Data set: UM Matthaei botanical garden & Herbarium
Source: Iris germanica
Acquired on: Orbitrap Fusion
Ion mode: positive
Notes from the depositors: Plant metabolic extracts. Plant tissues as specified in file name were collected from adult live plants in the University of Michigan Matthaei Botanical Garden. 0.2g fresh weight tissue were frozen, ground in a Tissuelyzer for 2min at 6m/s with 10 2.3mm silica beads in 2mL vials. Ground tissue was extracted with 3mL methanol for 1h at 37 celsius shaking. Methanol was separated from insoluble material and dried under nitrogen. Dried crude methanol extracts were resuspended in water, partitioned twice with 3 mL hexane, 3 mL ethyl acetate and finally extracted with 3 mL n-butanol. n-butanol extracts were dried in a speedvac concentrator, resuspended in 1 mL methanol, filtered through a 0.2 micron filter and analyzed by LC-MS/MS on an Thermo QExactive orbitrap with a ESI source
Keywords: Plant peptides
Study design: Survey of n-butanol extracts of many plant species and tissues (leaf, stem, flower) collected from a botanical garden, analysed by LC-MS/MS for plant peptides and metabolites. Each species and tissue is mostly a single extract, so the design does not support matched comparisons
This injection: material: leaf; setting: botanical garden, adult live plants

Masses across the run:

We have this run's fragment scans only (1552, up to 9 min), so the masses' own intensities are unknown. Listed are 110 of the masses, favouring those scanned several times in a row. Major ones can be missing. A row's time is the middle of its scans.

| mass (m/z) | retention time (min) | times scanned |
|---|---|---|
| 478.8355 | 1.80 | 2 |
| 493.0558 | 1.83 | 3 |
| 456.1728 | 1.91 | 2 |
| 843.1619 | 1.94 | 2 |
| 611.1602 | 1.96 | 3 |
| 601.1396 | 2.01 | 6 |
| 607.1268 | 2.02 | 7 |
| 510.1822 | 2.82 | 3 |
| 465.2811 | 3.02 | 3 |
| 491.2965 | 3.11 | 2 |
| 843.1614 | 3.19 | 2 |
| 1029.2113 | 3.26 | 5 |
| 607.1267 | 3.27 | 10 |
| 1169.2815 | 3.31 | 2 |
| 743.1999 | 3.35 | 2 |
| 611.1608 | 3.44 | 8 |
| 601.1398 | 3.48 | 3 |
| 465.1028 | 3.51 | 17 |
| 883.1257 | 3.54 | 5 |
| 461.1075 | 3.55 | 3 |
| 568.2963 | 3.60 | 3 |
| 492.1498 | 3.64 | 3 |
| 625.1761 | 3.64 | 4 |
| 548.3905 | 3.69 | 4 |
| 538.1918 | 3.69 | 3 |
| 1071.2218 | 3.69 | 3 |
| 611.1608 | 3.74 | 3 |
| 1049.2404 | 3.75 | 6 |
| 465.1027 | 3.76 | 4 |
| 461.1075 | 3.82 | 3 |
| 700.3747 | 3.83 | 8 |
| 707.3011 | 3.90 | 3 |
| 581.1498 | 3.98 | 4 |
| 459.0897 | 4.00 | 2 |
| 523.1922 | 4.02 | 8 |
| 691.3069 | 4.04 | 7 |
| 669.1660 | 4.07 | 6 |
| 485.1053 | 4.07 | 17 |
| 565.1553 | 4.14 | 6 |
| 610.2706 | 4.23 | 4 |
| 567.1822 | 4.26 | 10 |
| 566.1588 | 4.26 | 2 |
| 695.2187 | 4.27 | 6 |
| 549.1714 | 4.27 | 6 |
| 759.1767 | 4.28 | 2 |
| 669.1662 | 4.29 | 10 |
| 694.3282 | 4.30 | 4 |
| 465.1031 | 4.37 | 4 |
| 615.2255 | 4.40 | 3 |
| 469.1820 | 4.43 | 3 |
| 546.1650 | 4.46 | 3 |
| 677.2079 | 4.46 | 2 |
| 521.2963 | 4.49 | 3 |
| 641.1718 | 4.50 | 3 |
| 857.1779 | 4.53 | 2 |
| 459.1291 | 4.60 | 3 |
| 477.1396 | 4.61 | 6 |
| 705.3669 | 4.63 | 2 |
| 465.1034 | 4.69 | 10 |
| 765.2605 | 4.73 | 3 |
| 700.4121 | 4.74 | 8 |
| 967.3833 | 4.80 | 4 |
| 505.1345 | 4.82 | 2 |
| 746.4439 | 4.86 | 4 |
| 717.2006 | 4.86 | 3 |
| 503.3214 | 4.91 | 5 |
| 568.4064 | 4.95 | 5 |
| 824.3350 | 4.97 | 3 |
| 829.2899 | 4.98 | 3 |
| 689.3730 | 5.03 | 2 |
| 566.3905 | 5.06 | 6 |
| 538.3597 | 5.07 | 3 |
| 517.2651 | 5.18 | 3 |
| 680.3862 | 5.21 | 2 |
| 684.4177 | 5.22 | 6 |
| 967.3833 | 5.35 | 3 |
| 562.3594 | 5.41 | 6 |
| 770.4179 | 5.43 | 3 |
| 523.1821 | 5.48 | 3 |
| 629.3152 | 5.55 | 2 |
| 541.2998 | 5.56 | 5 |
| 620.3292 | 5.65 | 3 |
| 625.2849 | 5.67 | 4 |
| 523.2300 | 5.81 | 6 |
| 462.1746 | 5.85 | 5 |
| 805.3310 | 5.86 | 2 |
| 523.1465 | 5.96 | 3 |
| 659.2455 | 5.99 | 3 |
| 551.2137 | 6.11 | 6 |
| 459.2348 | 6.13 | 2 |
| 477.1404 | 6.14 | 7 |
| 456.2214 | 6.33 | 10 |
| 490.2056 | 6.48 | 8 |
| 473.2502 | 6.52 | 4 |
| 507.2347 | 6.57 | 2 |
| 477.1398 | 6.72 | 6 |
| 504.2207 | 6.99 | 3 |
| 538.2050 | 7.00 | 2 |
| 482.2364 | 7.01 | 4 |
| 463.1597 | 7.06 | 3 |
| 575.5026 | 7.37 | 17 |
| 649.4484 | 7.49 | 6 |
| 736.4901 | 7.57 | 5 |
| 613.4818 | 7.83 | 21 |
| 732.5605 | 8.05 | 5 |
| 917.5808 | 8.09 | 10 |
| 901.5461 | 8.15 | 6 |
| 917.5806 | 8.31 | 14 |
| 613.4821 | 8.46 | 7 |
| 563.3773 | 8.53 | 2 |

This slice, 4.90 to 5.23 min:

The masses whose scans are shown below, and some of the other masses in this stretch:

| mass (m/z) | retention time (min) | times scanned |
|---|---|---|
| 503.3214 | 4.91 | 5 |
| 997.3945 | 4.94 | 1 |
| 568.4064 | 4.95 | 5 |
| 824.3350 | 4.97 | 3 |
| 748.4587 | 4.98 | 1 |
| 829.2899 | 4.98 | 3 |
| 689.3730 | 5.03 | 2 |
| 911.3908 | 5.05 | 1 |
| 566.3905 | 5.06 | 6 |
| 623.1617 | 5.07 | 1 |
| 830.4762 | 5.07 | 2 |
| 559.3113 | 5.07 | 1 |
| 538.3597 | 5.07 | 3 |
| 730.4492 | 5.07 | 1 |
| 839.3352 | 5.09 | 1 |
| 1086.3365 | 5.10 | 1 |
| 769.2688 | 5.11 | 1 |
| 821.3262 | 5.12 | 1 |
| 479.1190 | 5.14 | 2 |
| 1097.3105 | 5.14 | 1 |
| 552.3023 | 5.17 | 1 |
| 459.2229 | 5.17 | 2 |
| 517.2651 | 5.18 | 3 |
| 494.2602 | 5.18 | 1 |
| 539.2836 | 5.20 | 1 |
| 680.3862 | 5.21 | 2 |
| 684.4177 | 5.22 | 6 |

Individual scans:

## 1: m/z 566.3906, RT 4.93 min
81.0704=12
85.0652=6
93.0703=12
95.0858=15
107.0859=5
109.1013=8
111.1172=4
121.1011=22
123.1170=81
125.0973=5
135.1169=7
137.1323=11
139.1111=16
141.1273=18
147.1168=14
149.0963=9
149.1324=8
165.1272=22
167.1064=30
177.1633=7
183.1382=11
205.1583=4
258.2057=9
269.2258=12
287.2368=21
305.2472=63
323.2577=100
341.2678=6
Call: Fragments with one fitting formula: 149.1324 C11H17+, 149.0963 C10H13O+, 147.1168 C11H15+, 137.1323 C10H17+, 135.1169 C10H15+, 123.1170 C9H15+, 121.1011 C9H13+, 109.1013 C8H13+, 95.0858 C7H11+, 93.0703 C7H9+, 85.0652 C5H9O+, 81.0704 C6H9+.

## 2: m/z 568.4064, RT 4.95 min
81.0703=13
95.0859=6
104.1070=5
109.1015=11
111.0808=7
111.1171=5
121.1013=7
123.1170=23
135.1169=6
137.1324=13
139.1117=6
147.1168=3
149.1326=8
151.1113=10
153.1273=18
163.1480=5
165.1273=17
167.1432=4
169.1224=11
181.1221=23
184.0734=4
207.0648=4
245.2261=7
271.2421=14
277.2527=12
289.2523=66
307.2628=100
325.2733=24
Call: Fragments with one fitting formula: 149.1326 C11H17+, 137.1324 C10H17+, 135.1169 C10H15+, 123.1170 C9H15+, 121.1013 C9H13+, 111.0808 C7H11O+, 109.1015 C8H13+, 95.0859 C7H11+, 81.0703 C6H9+. Ranked ion formulas (unconfirmed): C28H58NO10+ 0.48.

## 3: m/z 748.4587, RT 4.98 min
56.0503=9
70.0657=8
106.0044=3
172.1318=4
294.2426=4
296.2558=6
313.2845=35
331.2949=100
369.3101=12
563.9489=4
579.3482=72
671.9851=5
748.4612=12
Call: Fragments with one fitting formula: 70.0657 C4H8N+, 56.0503 C3H6N+.

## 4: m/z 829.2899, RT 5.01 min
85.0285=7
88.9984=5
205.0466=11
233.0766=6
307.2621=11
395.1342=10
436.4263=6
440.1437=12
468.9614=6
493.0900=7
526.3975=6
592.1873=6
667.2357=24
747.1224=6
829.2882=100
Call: C39H50NaO18+; most likely C39H50O18 as [M+Na]+. No structure assigned. A better scan would help confirm this.
Candidates for C39H50O18 [M+Na]+, with the chance of each: COc1cc(C2OCC3C(c4cc(OC)c(OC(CO)C(O)c5cc(OC)c(OC6OC(CO)C(O)C(O)C6O)c(OC)c5)c(OC)c4)OCC23)cc(OC)c1O (26%); COc1cc(C(O)C(CO)Oc2c(OC)cc(C3OCC4C(c5cc(OC)c(OC6OC(CO)C(O)C(O)C6O)c(OC)c5)OCC34)cc2OC)cc(OC)c1O (6%); not listed (68%)
Annotated peaks: 85.0285 = C4H5O2+; 205.0466 = C9H10NaO4+; 395.1342 = C19H23O9+; 440.1437 = C22H25NaO8+•; 667.2357 = C33H40NaO13+; 829.2882 = C39H50NaO18+ precursor

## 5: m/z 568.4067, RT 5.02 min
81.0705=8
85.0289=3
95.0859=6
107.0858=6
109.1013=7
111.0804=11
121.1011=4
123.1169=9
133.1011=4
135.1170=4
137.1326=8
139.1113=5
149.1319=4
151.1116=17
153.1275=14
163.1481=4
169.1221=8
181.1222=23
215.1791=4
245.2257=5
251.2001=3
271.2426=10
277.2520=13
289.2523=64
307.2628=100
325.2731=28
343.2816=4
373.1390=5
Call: Fragments with one fitting formula: 153.1275 C10H17O+, 137.1326 C10H17+, 123.1169 C9H15+, 109.1013 C8H13+, 107.0858 C8H11+, 95.0859 C7H11+, 81.0705 C6H9+.

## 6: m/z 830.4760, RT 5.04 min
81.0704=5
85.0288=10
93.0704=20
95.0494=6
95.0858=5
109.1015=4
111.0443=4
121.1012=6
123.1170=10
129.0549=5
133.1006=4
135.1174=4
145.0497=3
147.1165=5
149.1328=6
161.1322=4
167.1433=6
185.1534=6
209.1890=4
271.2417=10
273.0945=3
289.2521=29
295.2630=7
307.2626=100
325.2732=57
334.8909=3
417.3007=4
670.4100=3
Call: Fragments with one fitting formula: 167.1433 C11H19O+, 149.1328 C11H17+, 129.0549 C6H9O3+, 123.1170 C9H15+, 121.1012 C9H13+, 95.0494 C6H7O+, 93.0704 C7H9+, 85.0288 C4H5O2+, 81.0704 C6H9+.

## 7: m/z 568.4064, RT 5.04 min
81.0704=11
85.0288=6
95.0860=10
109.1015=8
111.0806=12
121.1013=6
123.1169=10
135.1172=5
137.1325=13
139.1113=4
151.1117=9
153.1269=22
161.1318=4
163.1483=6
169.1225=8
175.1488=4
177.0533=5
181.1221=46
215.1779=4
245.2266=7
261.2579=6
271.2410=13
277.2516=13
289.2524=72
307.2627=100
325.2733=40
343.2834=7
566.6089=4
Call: Fragments with one fitting formula: 169.1225 C10H17O2+, 163.1483 C12H19+, 137.1325 C10H17+, 135.1172 C10H15+, 123.1169 C9H15+, 121.1013 C9H13+, 111.0806 C7H11O+, 109.1015 C8H13+, 95.0860 C7H11+, 85.0288 C4H5O2+, 81.0704 C6H9+.

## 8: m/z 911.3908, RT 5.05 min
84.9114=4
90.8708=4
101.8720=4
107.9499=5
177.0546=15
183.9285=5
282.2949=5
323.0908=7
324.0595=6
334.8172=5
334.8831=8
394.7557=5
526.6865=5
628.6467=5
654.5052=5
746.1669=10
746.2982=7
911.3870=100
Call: Best ion formula, uncertain: C42H64NaO20+. Another ion of the same compound would help confirm this.

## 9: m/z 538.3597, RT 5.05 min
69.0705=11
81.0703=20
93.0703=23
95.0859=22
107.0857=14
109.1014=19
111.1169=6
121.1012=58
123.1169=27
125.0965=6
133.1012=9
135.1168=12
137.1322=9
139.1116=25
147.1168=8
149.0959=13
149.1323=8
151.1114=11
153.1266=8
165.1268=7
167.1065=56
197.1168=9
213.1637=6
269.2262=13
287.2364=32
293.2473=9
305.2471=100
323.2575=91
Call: Best ion formula, uncertain: C26H52NO10+. Another ion of the same compound would help confirm this.
Annotated peaks: 69.0705 = C5H9+; 81.0703 = C6H9+; 93.0703 = C7H9+; 95.0859 = C7H11+; 107.0857 = C8H11+; 109.1014 = C8H13+; 111.1169 = C8H15+; 121.1012 = C9H13+; 123.1169 = C9H15+; 125.0965 = C8H13O+; 133.1012 = C10H13+; 135.1168 = C10H15+; 137.1322 = C10H17+; 139.1116 = C9H15O+; 147.1168 = C11H15+; 149.0959 = C10H13O+; 149.1323 = C11H17+; 151.1114 = C10H15O+; 153.1266 = C10H17O+; 165.1268 = C11H17O+; 167.1065 = C10H15O2+; 197.1168 = C11H17O3+; 213.1637 = C16H21+; 269.2262 = C20H29+; 287.2364 = C20H31O+; 293.2473 = C19H33O2+

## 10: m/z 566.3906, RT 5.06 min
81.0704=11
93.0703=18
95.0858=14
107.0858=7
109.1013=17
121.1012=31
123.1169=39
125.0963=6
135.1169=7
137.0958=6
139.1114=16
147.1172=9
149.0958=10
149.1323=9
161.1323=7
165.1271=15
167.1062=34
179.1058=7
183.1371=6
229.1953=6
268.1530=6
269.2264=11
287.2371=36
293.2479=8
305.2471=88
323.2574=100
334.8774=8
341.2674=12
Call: Fragments with one fitting formula: 161.1323 C12H17+, 149.1323 C11H17+, 147.1172 C11H15+, 135.1169 C10H15+, 125.0963 C8H13O+, 123.1169 C9H15+, 121.1012 C9H13+, 109.1013 C8H13+, 107.0858 C8H11+, 95.0858 C7H11+, 93.0703 C7H9+, 81.0704 C6H9+.

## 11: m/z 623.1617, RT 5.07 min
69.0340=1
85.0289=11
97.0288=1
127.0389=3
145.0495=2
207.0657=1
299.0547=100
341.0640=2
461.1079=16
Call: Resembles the [M+H]+ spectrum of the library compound (O=c1c(OC2OC(CO)C(O)C(O)C2O)c(-c2ccc(O)cc2)oc2cc(OC3OC(CO)C(O)C(O)C3O)cc(O)c12, m/z 611.1607); the precursor differs by +C. Ion C28H31O16+, neutral C28H30O16.
Annotated peaks: 69.0340 = C4H5O+; 85.0289 = C4H5O2+; 97.0288 = C5H5O2+; 127.0389 = C6H7O3+; 145.0495 = C6H9O4+; 299.0547 = C16H11O6+; 461.1079 = C22H21O11+

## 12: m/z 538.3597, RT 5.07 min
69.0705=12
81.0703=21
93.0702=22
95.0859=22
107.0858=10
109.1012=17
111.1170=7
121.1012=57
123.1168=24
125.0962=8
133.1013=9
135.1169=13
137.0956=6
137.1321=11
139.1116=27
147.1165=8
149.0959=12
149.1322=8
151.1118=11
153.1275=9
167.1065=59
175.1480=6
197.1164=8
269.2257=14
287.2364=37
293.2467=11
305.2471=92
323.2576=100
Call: Best ion formula, uncertain: C26H52NO10+. Another ion of the same compound would help confirm this.
Annotated peaks: 69.0705 = C5H9+; 81.0703 = C6H9+; 93.0702 = C7H9+; 95.0859 = C7H11+; 107.0858 = C8H11+; 109.1012 = C8H13+; 111.1170 = C8H15+; 121.1012 = C9H13+; 123.1168 = C9H15+; 125.0962 = C8H13O+; 133.1013 = C10H13+; 135.1169 = C10H15+; 137.0956 = C9H13O+; 137.1321 = C10H17+; 139.1116 = C9H15O+; 147.1165 = C11H15+; 149.0959 = C10H13O+; 149.1322 = C11H17+; 151.1118 = C10H15O+; 153.1275 = C10H17O+; 167.1065 = C10H15O2+; 175.1480 = C13H19+; 197.1164 = C11H17O3+; 269.2257 = C20H29+; 287.2364 = C20H31O+; 293.2467 = C19H33O2+

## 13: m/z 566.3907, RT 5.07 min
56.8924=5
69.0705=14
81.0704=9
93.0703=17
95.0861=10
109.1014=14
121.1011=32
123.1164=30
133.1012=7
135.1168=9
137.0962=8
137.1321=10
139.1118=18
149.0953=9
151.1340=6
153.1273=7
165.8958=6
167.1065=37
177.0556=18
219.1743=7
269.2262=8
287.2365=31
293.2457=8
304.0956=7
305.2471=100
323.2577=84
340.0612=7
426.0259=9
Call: Fragments with one fitting formula: 137.1321 C10H17+, 137.0962 C9H13O+, 135.1168 C10H15+, 133.1012 C10H13+, 123.1164 C9H15+, 121.1011 C9H13+, 109.1014 C8H13+, 95.0861 C7H11+, 93.0703 C7H9+, 81.0704 C6H9+, 69.0705 C5H9+.

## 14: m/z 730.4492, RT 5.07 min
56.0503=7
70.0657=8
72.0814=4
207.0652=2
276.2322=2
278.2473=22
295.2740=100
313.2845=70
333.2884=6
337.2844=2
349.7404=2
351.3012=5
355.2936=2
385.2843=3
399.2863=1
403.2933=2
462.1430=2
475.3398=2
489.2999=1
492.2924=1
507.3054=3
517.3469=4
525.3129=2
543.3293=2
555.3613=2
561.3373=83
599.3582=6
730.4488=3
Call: Fragments with one fitting formula: 70.0657 C4H8N+, 56.0503 C3H6N+.

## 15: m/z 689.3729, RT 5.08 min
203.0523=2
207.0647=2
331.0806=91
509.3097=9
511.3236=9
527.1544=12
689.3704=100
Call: C32H58NaO14+; most likely C32H58O14 as [M+Na]+. No structure assigned. Another ion of the same compound would help confirm this.
Annotated peaks: 509.3097 = C26H46NaO8+; 511.3236 = C26H48NaO8+; 689.3704 = C32H58NaO14+ precursor

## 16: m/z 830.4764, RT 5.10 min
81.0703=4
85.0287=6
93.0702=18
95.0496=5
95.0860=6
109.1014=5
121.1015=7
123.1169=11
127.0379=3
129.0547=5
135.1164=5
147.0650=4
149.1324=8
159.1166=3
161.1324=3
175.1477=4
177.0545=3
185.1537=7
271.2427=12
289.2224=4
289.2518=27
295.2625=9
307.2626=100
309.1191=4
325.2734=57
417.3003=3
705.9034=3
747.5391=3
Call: Fragments with one fitting formula: 149.1324 C11H17+, 129.0547 C6H9O3+, 123.1169 C9H15+, 121.1015 C9H13+, 95.0860 C7H11+, 93.0702 C7H9+, 85.0287 C4H5O2+.

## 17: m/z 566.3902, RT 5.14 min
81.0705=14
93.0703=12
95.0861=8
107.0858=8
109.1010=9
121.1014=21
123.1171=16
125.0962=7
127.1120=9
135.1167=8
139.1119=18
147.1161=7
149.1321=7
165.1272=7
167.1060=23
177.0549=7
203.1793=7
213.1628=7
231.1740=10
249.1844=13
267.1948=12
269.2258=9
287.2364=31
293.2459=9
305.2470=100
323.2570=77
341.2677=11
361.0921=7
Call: Fragments with one fitting formula: 149.1321 C11H17+, 139.1119 C9H15O+, 135.1167 C10H15+, 127.1120 C8H15O+, 125.0962 C8H13O+, 123.1171 C9H15+, 121.1014 C9H13+, 109.1010 C8H13+, 107.0858 C8H11+, 95.0861 C7H11+, 93.0703 C7H9+, 81.0705 C6H9+.

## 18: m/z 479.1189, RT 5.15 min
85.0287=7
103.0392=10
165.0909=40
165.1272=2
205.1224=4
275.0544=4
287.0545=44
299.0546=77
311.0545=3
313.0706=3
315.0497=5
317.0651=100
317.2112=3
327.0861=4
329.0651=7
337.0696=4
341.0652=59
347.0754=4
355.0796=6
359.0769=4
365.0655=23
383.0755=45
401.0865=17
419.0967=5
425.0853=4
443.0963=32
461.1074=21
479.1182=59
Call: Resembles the [M+H]+ spectrum of 6'-O-Acetylmangiferin (CC(=O)OCC1OC(c2c(O)cc3oc4cc(O)c(O)cc4c(=O)c3c2O)C(O)C(O)C1O, m/z 465.1028); the precursor differs by +CH2. So [M+H]+ of C22H22O12. The formula is firmer than the structure.
Annotated peaks: 85.0287 = C4H5O2+; 103.0392 = C4H7O3+; 275.0544 = C14H11O6+; 287.0545 = C15H11O6+; 299.0546 = C16H11O6+; 311.0545 = C17H11O6+; 313.0706 = C17H13O6+; 317.0651 = C16H13O7+; 327.0861 = C18H15O6+; 337.0696 = C19H13O6+; 341.0652 = C18H13O7+; 365.0655 = C20H13O7+; 383.0755 = C20H15O8+; 401.0865 = C20H17O9+; 425.0853 = C22H17O9+; 443.0963 = C22H19O10+; 461.1074 = C22H21O11+; 479.1182 = C22H23O12+ precursor

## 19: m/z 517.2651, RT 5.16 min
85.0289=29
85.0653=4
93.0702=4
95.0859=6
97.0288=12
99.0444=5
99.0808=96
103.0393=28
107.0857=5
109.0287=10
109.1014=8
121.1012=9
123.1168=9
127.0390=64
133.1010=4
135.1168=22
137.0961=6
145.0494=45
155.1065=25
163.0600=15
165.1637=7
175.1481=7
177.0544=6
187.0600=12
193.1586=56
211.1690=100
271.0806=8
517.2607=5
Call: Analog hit: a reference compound | CC1CCC2(O1)C(C)(C)CC(OC1OC(COC3OCC(O)(CO)C3O)C(O)C(O)C1O)CC2(C)O | [M+H-H2O]+ | delta +12.0000 | +C. Ion formula C25H41O11+. The formula is firmer than the structure.
Annotated peaks: 85.0289 = C4H5O2+; 85.0653 = C5H9O+; 93.0702 = C7H9+; 95.0859 = C7H11+; 97.0288 = C5H5O2+; 99.0444 = C5H7O2+; 99.0808 = C6H11O+; 107.0857 = C8H11+; 109.0287 = C6H5O2+; 109.1014 = C8H13+; 121.1012 = C9H13+; 123.1168 = C9H15+; 127.0390 = C6H7O3+; 133.1010 = C10H13+; 135.1168 = C10H15+; 137.0961 = C9H13O+; 145.0494 = C6H9O4+; 155.1065 = C9H15O2+; 165.1637 = C12H21+; 175.1481 = C13H19+; 193.1586 = C13H21O+; 211.1690 = C13H23O2+; 517.2607 = C25H41O11+ precursor

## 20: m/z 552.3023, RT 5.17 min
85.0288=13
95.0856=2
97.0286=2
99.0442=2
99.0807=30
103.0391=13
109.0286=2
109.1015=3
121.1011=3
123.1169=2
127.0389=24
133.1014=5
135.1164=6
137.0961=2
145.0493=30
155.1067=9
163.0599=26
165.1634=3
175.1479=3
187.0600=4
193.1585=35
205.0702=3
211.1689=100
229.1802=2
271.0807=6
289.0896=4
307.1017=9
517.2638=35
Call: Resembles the [M+NH4]+ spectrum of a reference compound (CC1CCC2(O1)C(C)(C)CC(OC1OC(COC3OCC(O)(CO)C3O)C(O)C(O)C1O)CC2(C)O, m/z 540.3015); the precursor differs by +C. Formula C25H42O12, [M+NH4]+. Treat the relationship as a lead only.
Annotated peaks: 85.0288 = C4H5O2+; 95.0856 = C7H11+; 97.0286 = C5H5O2+; 99.0442 = C5H7O2+; 99.0807 = C6H11O+; 109.0286 = C6H5O2+; 109.1015 = C8H13+; 121.1011 = C9H13+; 123.1169 = C9H15+; 127.0389 = C6H7O3+; 133.1014 = C10H13+; 135.1164 = C10H15+; 137.0961 = C9H13O+; 145.0493 = C6H9O4+; 155.1067 = C9H15O2+; 175.1479 = C13H19+; 193.1585 = C13H21O+; 211.1689 = C13H23O2+; 229.1802 = C13H25O3+; 271.0807 = C12H15O7+; 307.1017 = C12H19O9+; 517.2638 = C25H41O11+

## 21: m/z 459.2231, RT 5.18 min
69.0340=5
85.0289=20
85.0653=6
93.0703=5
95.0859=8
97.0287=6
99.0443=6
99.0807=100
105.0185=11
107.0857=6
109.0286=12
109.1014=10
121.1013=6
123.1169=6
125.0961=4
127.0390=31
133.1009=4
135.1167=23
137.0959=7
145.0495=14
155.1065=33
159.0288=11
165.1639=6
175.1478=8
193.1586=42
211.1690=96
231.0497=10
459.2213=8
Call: Ion formula C22H35O10+; adduct and structure open.
Annotated peaks: 69.0340 = C4H5O+; 85.0289 = C4H5O2+; 85.0653 = C5H9O+; 93.0703 = C7H9+; 95.0859 = C7H11+; 97.0287 = C5H5O2+; 99.0443 = C5H7O2+; 99.0807 = C6H11O+; 105.0185 = C3H5O4+; 107.0857 = C8H11+; 109.0286 = C6H5O2+; 109.1014 = C8H13+; 121.1013 = C9H13+; 123.1169 = C9H15+; 127.0390 = C6H7O3+; 135.1167 = C10H15+; 137.0959 = C9H13O+; 145.0495 = C6H9O4+; 155.1065 = C9H15O2+; 159.0288 = C6H7O5+; 165.1639 = C12H21+; 175.1478 = C13H19+; 193.1586 = C13H21O+; 211.1690 = C13H23O2+; 231.0497 = C9H11O7+; 459.2213 = C22H35O10+ precursor

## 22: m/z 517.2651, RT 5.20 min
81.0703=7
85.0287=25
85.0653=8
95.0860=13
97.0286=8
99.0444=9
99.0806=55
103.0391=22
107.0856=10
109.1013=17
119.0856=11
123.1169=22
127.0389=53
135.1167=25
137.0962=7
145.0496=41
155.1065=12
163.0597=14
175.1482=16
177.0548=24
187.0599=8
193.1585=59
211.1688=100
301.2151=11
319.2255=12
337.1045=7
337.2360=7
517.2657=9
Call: Comes out with scan 20, and together they fit one molecule, C25H42O12, as [M+NH4]+ there and [M+H-H2O]+ here. The ion is then C25H41O11+.
Annotated peaks: 81.0703 = C6H9+; 85.0287 = C4H5O2+; 85.0653 = C5H9O+; 95.0860 = C7H11+; 97.0286 = C5H5O2+; 99.0444 = C5H7O2+; 99.0806 = C6H11O+; 107.0856 = C8H11+; 109.1013 = C8H13+; 119.0856 = C9H11+; 123.1169 = C9H15+; 127.0389 = C6H7O3+; 135.1167 = C10H15+; 137.0962 = C9H13O+; 145.0496 = C6H9O4+; 155.1065 = C9H15O2+; 175.1482 = C13H19+; 193.1585 = C13H21O+; 211.1688 = C13H23O2+; 517.2657 = C25H41O11+ precursor

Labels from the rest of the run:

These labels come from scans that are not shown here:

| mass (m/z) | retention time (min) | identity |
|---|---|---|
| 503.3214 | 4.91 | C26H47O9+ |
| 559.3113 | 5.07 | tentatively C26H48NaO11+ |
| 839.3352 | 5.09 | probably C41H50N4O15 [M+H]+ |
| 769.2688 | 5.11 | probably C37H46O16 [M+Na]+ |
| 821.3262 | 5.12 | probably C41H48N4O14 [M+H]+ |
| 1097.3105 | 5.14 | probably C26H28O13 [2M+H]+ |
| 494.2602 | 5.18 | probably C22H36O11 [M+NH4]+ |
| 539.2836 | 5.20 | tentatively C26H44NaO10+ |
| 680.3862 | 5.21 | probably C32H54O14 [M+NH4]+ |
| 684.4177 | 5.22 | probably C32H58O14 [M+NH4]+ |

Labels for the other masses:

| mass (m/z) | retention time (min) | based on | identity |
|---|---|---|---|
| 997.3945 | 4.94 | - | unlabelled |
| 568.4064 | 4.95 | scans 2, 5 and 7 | unlabelled |
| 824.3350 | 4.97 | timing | probably [M+NH4]+ of the molecule that gives 829.2899 (C39H50O18) |
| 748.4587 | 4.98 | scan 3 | unlabelled |
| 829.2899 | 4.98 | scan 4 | probably C39H50O18 [M+Na]+ |
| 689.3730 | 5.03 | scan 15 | probably C32H58O14 [M+Na]+ |
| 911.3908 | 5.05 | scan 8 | tentatively C42H64NaO20+ |
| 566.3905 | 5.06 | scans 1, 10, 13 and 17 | unlabelled |
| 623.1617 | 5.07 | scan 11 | probably C28H30O16 [M+H]+ |
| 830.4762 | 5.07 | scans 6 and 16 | unlabelled |
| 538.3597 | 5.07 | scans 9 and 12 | tentatively C26H52NO10+ |
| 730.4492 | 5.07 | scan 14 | unlabelled |
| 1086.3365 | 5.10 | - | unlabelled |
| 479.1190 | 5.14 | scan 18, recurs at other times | probably C22H22O12 [M+H]+ (perhaps background, or a peak's tail) |
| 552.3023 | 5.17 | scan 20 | probably C25H42O12 [M+NH4]+ |
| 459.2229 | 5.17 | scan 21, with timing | probably [M+H-H2O]+ of the molecule that gives 494.2602 (C22H36O11) |
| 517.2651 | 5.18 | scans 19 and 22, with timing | probably [M+H-H2O]+ of the molecule that gives 552.3023 (C25H42O12) |

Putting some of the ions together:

- At 4.98 min, 2 masses probably come from one molecule, C39H50O18: 829.2899 [M+Na]+ and 824.3350 [M+NH4]+.
- At 5.17 min, 2 masses probably come from one molecule, C25H42O12: 552.3023 [M+NH4]+ and 517.2651 [M+H-H2O]+.
- At 5.18 min, 2 masses probably come from one molecule, C22H36O11: 494.2602 [M+NH4]+ and 459.2229 [M+H-H2O]+.